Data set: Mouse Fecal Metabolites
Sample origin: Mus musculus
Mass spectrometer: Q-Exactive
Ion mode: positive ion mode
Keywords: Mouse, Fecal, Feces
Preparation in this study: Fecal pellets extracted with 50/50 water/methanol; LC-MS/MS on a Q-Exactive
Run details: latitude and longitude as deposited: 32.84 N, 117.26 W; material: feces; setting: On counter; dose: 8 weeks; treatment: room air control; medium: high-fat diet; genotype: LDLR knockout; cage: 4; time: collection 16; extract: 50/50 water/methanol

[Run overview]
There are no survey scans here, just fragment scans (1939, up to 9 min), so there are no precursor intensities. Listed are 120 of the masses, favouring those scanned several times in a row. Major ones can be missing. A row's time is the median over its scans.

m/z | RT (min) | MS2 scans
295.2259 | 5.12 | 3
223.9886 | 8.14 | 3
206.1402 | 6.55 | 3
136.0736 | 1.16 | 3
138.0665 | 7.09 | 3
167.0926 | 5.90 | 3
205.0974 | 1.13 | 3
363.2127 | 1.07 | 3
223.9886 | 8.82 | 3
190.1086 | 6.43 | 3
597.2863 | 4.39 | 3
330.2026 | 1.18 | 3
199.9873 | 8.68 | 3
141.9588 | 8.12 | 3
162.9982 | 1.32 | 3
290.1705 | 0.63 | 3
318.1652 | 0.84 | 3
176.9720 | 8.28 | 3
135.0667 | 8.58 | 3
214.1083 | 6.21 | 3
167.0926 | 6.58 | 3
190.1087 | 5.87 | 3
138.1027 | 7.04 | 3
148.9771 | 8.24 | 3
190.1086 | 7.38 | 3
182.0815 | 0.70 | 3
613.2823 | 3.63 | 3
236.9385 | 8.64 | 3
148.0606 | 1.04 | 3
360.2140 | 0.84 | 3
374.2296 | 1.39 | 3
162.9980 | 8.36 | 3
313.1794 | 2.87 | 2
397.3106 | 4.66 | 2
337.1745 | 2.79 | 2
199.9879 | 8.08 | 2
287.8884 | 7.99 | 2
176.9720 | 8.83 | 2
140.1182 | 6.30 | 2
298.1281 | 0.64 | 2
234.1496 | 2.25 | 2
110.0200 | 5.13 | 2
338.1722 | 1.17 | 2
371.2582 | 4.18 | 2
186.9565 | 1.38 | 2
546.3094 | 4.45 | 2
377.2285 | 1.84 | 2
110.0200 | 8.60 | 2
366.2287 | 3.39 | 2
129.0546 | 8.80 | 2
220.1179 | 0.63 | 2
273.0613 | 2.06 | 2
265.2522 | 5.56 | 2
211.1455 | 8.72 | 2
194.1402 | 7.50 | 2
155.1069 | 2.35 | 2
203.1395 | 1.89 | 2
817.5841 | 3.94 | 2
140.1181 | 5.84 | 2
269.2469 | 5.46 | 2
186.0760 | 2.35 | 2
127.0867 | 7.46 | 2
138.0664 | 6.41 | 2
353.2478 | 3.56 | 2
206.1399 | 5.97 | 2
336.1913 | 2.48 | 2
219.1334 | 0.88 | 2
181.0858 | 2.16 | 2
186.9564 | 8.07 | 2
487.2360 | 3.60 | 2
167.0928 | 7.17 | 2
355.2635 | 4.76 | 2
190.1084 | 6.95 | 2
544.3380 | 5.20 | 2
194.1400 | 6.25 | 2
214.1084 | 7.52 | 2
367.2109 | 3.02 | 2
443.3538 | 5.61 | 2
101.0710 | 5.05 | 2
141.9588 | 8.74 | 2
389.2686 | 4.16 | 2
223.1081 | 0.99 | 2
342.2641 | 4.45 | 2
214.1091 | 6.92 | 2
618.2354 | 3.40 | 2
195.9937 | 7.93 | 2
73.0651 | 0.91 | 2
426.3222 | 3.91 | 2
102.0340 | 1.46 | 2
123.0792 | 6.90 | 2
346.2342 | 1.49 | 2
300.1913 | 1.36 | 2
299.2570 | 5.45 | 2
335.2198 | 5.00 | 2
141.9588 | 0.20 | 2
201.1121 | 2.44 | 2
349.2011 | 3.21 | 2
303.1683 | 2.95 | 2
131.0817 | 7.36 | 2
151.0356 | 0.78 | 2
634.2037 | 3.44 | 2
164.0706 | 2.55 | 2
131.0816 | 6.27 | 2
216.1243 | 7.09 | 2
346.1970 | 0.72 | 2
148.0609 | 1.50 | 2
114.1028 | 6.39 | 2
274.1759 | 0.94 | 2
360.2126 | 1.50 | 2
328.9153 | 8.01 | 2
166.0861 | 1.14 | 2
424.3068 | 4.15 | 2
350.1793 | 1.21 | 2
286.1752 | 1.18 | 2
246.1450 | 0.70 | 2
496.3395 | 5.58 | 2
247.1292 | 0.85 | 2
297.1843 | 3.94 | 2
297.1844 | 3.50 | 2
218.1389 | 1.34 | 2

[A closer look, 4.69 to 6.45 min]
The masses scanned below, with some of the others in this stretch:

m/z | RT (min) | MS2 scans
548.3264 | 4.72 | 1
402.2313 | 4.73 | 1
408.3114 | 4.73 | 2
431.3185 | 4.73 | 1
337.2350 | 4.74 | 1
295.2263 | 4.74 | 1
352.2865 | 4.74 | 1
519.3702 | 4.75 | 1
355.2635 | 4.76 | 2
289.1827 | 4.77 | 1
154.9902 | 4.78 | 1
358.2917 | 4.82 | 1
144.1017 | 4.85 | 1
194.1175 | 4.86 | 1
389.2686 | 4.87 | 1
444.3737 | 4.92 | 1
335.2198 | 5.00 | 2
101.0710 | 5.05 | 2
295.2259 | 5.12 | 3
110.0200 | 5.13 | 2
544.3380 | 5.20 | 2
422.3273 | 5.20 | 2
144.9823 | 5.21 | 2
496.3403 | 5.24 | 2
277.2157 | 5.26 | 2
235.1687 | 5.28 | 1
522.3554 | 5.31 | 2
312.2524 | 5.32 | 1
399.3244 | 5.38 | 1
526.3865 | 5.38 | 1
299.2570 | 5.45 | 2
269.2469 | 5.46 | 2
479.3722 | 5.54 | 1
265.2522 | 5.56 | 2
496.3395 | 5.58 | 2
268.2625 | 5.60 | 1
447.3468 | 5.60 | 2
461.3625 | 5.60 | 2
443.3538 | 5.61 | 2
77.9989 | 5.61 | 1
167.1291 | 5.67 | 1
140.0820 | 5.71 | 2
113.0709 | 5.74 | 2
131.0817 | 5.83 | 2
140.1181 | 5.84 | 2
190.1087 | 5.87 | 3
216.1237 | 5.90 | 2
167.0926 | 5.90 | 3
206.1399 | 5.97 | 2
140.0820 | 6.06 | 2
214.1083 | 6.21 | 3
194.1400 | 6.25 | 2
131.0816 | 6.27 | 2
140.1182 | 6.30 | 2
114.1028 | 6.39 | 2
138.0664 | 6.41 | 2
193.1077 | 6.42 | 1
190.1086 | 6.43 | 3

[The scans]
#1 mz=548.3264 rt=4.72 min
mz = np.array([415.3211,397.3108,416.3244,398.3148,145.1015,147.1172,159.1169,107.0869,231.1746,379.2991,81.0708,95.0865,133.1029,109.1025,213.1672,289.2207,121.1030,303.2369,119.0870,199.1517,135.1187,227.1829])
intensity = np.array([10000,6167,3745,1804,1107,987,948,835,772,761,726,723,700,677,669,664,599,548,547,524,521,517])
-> Likely formula C27H46O8S ([M+NH4]+, ion C27H50NO8S+).

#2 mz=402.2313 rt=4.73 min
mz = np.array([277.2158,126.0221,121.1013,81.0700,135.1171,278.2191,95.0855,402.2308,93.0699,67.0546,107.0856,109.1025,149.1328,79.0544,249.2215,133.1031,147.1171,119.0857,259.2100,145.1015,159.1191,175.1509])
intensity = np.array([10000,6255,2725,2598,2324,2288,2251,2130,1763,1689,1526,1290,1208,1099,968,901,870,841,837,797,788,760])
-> Tentatively the lipid FA 18:3;O amide of taurine (C20H35NO5S, [M+H]+).
Fragment ions:
67.0546 C5H7+
79.0544 C6H7+
81.0700 C6H9+
93.0699 C7H9+
95.0855 C7H11+
107.0856 C8H11+
119.0857 C9H11+
121.1013 C9H13+
126.0221 C2H8NO3S+
135.1171 C10H15+
145.1015 C11H13+
147.1171 C11H15+
149.1328 C11H17+
175.1509 C10H23S+
249.2215 C17H29O+
259.2100 C15H31OS+
277.2158 C18H29O2+
402.2308 C20H36NO5S+ (precursor)

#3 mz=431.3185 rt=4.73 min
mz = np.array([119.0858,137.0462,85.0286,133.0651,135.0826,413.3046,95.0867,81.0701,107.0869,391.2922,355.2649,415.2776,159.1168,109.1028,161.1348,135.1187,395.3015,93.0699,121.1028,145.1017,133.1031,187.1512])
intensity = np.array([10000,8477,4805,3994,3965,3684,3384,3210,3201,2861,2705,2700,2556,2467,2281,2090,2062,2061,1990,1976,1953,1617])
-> Ion formula C27H43O4+; adduct and structure open. A better scan would help confirm this.

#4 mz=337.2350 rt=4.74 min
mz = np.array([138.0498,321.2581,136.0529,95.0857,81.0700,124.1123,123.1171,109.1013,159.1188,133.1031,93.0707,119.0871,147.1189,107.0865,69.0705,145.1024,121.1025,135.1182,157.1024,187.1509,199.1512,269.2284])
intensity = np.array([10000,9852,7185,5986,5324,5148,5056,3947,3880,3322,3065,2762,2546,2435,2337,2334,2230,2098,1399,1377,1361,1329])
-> Small ions: 124.1123 C8H14N+, 123.1171 C9H15+, 109.1013 C8H13+, 107.0865 C8H11+, 95.0857 C7H11+, 93.0707 C7H9+, 81.0700 C6H9+, 69.0705 C5H9+. No confident formula. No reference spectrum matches.

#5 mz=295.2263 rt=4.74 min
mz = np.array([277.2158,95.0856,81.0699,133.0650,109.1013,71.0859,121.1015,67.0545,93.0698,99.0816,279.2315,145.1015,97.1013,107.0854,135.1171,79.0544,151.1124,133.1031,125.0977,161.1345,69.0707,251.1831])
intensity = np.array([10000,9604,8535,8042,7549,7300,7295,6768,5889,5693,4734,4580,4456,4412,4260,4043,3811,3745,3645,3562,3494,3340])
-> Likely formula C18H30O3 ([M+H]+, ion C18H31O3+).
Fragment ions:
67.0545 C5H7+
69.0707 C5H9+
71.0859 C5H11+
79.0544 C6H7+
81.0699 C6H9+
93.0698 C7H9+
95.0856 C7H11+
97.1013 C7H13+
99.0816 C6H11O+
107.0854 C8H11+
109.1013 C8H13+
121.1015 C9H13+
133.0650 C9H9O+
135.1171 C10H15+
145.1015 C11H13+
151.1124 C10H15O+
277.2158 C18H29O2+ (H2O lost)

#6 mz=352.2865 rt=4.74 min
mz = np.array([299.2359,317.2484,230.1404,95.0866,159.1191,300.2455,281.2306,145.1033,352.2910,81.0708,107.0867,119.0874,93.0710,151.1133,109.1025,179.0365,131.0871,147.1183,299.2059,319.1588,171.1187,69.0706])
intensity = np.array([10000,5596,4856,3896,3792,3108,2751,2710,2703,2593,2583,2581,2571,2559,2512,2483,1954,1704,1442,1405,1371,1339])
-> Ion formula probably C21H38NO3+. A better scan would help confirm this.

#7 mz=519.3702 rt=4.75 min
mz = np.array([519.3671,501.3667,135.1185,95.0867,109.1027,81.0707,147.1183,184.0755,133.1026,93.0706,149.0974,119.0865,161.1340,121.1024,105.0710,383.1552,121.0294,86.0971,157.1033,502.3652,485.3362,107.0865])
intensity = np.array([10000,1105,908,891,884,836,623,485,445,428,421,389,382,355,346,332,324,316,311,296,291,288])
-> Small ions: 119.0865 C9H11+, 107.0865 C8H11+, 105.0710 C8H9+, 95.0867 C7H11+, 93.0706 C7H9+, 86.0971 C5H12N+, 81.0707 C6H9+. No confident formula. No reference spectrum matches.

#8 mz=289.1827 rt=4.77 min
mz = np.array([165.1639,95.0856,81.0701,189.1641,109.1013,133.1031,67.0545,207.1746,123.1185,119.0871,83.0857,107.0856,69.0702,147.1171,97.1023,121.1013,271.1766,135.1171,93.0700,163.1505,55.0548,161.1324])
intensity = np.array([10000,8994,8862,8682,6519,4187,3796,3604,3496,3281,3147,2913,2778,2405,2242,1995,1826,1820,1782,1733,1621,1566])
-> Small ions: 165.1639 C12H21+, 109.1013 C8H13+, 97.1023 C7H13+, 95.0856 C7H11+, 83.0857 C6H11+, 81.0701 C6H9+, 69.0702 C5H9+, 67.0545 C5H7+, 55.0548 C4H7+. Formula candidates: C15H29O3S+ 0.20. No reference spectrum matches.

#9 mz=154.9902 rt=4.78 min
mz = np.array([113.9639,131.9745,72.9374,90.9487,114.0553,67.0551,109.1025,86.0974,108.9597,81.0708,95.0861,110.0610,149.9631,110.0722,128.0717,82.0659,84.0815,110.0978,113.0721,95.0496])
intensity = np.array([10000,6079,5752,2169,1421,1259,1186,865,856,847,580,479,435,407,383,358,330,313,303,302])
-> Likely inorganic or metal-containing ion.

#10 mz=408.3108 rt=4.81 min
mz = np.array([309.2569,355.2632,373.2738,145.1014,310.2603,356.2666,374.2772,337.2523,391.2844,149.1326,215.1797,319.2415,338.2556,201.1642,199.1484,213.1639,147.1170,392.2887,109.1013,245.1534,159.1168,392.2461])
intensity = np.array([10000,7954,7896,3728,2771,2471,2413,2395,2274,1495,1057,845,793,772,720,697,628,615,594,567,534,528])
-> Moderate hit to 12-Ketolithocholic acid, CC(CCC(=O)O)C1CCC2C3CCC4CC(O)CCC4(C)C3CC(=O)C12C; C24H38O4 as [M+NH4]+. The formula is firmer than the structure. Belongs to Lipids and lipid-like molecules > Steroids and steroid derivatives.
Fragment ions:
109.1013 C8H13+
145.1014 C11H13+
147.1170 C11H15+
149.1326 C11H17+
159.1168 C12H15+
199.1484 C15H19+
201.1642 C15H21+
213.1639 C16H21+
215.1797 C16H23+
309.2569 C23H33+
337.2523 C24H33O+
355.2632 C24H35O2+ (2 H2O + NH3 lost)
373.2738 C24H37O3+ (H2O + NH3 lost)
391.2844 C24H39O4+ (NH3 lost)

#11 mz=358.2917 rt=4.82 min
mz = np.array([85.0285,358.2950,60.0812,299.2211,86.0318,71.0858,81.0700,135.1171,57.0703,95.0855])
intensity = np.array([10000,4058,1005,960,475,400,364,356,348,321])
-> Small ions: 85.0285 C4H5O2+, 60.0812 C3H10N+. Often a marker: 85.0285 (the acylcarnitine marker); isomers are possible. No confident formula. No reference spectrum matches.

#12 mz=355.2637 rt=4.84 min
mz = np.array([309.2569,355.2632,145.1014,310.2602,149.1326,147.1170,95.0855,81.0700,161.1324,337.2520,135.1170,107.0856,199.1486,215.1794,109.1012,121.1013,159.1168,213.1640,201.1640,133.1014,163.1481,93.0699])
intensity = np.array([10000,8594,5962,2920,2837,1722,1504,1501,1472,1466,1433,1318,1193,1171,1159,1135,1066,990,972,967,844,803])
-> Elutes with scan 10, and the two masses fit one molecule, C24H38O4, as [M+NH4]+ there and [M+H-2H2O]+ here. So this ion is probably C24H35O2+.
Fragment ions:
81.0700 C6H9+
93.0699 C7H9+
95.0855 C7H11+
107.0856 C8H11+
109.1012 C8H13+
121.1013 C9H13+
133.1014 C10H13+
135.1170 C10H15+
145.1014 C11H13+
147.1170 C11H15+
149.1326 C11H17+
159.1168 C12H15+
161.1324 C12H17+
163.1481 C12H19+
199.1486 C15H19+
201.1640 C15H21+
213.1640 C16H21+
215.1794 C16H23+
309.2569 C23H33+ (CH2O2 lost)
337.2520 C24H33O+ (H2O lost)
355.2632 C24H35O2+ (precursor)

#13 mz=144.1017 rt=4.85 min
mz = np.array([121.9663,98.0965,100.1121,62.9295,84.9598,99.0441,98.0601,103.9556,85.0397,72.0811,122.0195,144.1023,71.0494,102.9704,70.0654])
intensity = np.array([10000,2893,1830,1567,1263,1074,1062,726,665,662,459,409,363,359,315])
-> Ion formula C7H14NO2+; adduct and structure open. Some main peaks are unassigned, so the spectrum may be mixed.

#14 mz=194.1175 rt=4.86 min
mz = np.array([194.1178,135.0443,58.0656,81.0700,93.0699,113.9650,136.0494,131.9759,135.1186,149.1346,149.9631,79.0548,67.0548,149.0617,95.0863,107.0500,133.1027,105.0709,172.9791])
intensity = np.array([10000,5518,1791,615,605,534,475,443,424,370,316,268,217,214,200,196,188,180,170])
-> Ion formula C11H16NO2+; adduct and structure open.
Fragment ions:
58.0656 C3H8N+
79.0548 C6H7+
81.0700 C6H9+
93.0699 C7H9+
135.0443 C8H7O2+ (C3H9N lost)
194.1178 C11H16NO2+ (precursor)

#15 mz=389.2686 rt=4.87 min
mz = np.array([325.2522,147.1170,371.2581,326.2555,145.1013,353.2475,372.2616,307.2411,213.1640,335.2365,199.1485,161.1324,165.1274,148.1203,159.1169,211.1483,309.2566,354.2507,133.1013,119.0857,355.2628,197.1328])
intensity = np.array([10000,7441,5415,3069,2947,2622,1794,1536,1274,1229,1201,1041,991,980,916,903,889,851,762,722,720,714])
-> Ion formula C24H37O4+; adduct and structure open. Class: Steroids and steroid derivatives.
Fragment ions:
119.0857 C9H11+
133.1013 C10H13+
145.1013 C11H13+
147.1170 C11H15+
159.1169 C12H15+
161.1324 C12H17+
165.1274 C11H17O+
197.1328 C15H17+
199.1485 C15H19+
211.1483 C16H19+
213.1640 C16H21+
307.2411 C23H31+
309.2566 C23H33+ (CH4O4 lost)
325.2522 C23H33O+ (CH2O2 + H2O lost)
335.2365 C24H31O+ (3 H2O lost)
353.2475 C24H33O2+ (2 H2O lost)
371.2581 C24H35O3+ (H2O lost)

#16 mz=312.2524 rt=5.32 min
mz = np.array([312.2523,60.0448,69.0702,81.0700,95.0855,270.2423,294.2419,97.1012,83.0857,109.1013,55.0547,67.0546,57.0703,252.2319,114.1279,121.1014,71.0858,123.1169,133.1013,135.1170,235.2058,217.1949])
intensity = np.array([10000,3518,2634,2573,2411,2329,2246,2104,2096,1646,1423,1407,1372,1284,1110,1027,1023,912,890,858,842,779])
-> Ion formula C18H34NO3+; adduct and structure open.
Fragment ions:
55.0547 C4H7+
57.0703 C4H9+
60.0448 C2H6NO+
67.0546 C5H7+
69.0702 C5H9+
71.0858 C5H11+
81.0700 C6H9+
83.0857 C6H11+
95.0855 C7H11+
97.1012 C7H13+
109.1013 C8H13+
114.1279 C7H16N+
121.1014 C9H13+
123.1169 C9H15+
133.1013 C10H13+
135.1170 C10H15+
217.1949 C16H25+
235.2058 C16H27O+ (C2H7NO2 lost)
252.2319 C16H30NO+ (C2H4O2 lost)
270.2423 C16H32NO2+ (C2H2O lost)
294.2419 C18H32NO2+ (H2O lost)
312.2523 C18H34NO3+ (precursor)

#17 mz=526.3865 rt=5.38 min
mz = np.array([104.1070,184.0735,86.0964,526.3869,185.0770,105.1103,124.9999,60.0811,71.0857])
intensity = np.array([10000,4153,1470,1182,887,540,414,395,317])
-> Ion formula C26H57NO7P+; adduct and structure open. Class: Glycerophospholipids.
Fragment ions:
86.0964 C5H12N+
104.1070 C5H14NO+
124.9999 C2H6O4P+
184.0735 C5H15NO4P+
526.3869 C26H57NO7P+ (precursor)

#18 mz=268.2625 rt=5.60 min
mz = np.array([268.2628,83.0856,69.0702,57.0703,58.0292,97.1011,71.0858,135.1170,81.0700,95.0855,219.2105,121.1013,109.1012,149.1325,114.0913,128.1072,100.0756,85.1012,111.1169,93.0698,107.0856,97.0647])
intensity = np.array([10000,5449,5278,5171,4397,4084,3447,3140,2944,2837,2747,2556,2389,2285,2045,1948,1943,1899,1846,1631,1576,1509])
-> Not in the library, but it fragments like FA 18:1 amide offset by -14.0157 = -CH2. 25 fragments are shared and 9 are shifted. Formula C17H33NO, [M+H]+. Probably one CH2 fewer (demethylated form or lower homolog); the site is not known. Treat the relationship as a lead only.
Fragment ions:
57.0703 C4H9+
58.0292 C2H4NO+
69.0702 C5H9+
71.0858 C5H11+
81.0700 C6H9+
83.0856 C6H11+
85.1012 C6H13+
93.0698 C7H9+
95.0855 C7H11+
97.0647 C6H9O+
97.1011 C7H13+
100.0756 C5H10NO+
107.0856 C8H11+
109.1012 C8H13+
111.1169 C8H15+
114.0913 C6H12NO+
121.1013 C9H13+
128.1072 C7H14NO+
135.1170 C10H15+
268.2628 C17H34NO+ (precursor)

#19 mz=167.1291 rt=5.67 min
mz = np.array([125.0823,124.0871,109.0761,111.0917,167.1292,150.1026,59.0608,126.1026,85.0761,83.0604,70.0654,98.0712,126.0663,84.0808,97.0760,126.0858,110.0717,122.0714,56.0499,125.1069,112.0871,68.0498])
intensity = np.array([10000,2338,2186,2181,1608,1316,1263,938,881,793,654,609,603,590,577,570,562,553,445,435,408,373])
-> Ion formula C8H15N4+; adduct and structure open.
Fragment ions:
56.0499 C3H6N+
59.0608 C2H7N2+
70.0654 C4H8N+ (C4H7N3 lost)
83.0604 C4H7N2+ (C4H8N2 lost)
84.0808 C5H10N+ (C3H5N3 lost)
85.0761 C4H9N2+ (C4H6N2 lost)
97.0760 C5H9N2+ (C3H6N2 lost)
98.0712 C4H8N3+ (C4H7N lost)
109.0761 C6H9N2+ (C2H6N2 lost)
110.0717 C5H8N3+ (C3H7N lost)
111.0917 C6H11N2+ (C2H4N2 lost)
112.0871 C5H10N3+ (C3H5N lost)
122.0714 C6H8N3+ (C2H7N lost)
124.0871 C6H10N3+ (C2H5N lost)
125.0823 C5H9N4+ (C3H6 lost)
125.1069 C7H13N2+ (CH2N2 lost)
126.1026 C6H12N3+ (C2H3N lost)
150.1026 C8H12N3+ (NH3 lost)
167.1292 C8H15N4+ (precursor)

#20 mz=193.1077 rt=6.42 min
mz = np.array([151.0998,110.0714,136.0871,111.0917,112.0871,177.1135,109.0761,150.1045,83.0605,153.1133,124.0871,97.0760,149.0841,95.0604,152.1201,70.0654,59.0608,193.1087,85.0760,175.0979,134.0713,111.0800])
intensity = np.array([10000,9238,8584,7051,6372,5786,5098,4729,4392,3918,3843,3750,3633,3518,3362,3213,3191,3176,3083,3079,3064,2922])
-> Ion formula probably C9H13N4O+. The call may need more than this one scan.
Fragment ions:
59.0608 C2H7N2+
70.0654 C4H8N+
83.0605 C4H7N2+
85.0760 C4H9N2+
95.0604 C5H7N2+ (C4H6N2O lost)
97.0760 C5H9N2+ (C4H4N2O lost)
109.0761 C6H9N2+ (C3H4N2O lost)
110.0714 C5H8N3+ (C4H5NO lost)
111.0800 C7H11O+ (C2H2N4 lost)
111.0917 C6H11N2+ (C3H2N2O lost)
112.0871 C5H10N3+ (C4H3NO lost)
124.0871 C6H10N3+ (C3H3NO lost)
134.0713 C7H8N3+ (C2H5NO lost)
136.0871 C7H10N3+ (C2H3NO lost)
175.0979 C9H11N4+ (H2O lost)
193.1087 C9H13N4O+ (precursor)

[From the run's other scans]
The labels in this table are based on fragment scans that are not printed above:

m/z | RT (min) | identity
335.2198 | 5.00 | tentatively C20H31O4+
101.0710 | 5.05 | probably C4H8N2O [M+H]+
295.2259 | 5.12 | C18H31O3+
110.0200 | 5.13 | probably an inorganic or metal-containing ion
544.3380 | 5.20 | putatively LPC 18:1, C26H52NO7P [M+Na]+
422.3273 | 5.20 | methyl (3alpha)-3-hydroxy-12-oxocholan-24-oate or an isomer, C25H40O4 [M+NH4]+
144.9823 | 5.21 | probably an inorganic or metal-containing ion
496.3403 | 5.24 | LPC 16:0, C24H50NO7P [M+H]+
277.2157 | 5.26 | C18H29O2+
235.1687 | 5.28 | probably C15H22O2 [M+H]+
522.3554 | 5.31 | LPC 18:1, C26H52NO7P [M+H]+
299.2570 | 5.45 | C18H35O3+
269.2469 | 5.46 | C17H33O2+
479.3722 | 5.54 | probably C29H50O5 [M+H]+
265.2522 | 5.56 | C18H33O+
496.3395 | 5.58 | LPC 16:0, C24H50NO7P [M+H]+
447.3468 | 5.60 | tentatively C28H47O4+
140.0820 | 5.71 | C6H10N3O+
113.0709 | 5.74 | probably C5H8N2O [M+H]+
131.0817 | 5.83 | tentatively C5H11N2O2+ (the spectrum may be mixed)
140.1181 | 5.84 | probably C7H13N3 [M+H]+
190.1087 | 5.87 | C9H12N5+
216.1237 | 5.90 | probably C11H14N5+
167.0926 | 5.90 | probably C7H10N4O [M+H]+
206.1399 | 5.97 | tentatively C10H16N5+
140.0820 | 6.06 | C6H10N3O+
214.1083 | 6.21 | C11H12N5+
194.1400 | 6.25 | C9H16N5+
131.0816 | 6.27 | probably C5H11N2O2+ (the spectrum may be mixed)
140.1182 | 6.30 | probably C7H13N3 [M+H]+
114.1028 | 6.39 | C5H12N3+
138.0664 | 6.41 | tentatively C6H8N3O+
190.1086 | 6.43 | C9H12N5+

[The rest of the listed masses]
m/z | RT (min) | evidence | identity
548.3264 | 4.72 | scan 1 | probably C27H46O8S [M+NH4]+
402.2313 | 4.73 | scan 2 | tentatively FA 18:3;O amide of taurine, C20H35NO5S [M+H]+
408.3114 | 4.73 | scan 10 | tentatively 12-Ketolithocholic acid or an isomer, C24H38O4 [M+NH4]+
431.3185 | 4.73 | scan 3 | probably C27H43O4+
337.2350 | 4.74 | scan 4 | unassigned
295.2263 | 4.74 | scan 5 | probably C18H30O3 [M+H]+
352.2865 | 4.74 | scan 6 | tentatively C21H38NO3+
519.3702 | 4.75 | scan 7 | unassigned
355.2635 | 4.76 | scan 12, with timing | probably [M+H-2H2O]+ of the molecule that gives 408.3114 (tentatively 12-Ketolithocholic acid or an isomer)
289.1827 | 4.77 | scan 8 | unassigned
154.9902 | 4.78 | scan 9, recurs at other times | probably an inorganic or metal-containing ion (perhaps background, or a peak's tail)
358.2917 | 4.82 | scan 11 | unassigned
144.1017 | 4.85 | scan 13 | probably C7H14NO2+ (the spectrum may be mixed)
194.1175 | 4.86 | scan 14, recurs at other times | C11H16NO2+ (perhaps background, or a peak's tail)
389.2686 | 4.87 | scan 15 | C24H37O4+
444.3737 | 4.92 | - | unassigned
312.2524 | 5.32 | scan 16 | C18H34NO3+
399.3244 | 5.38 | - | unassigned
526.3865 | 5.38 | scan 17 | C26H57NO7P+
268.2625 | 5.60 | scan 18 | probably C17H33NO [M+H]+
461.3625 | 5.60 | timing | probably [M+H-H2O]+ of the molecule that gives 479.3722 (C29H50O5)
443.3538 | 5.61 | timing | probably [M+H-2H2O]+ of the molecule that gives 479.3722 (C29H50O5)
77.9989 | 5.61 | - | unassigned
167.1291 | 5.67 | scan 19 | C8H15N4+
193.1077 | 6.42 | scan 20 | tentatively C9H13N4O+

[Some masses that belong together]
- At 4.73 min, 2 masses probably come from one molecule, tentatively 12-Ketolithocholic acid or an isomer (C24H38O4): 408.3114 [M+NH4]+ and 355.2635 [M+H-2H2O]+.
- At 5.54 min, 3 masses probably come from one molecule, C29H50O5: 479.3722 [M+H]+, 461.3625 [M+H-H2O]+ and 443.3538 [M+H-2H2O]+.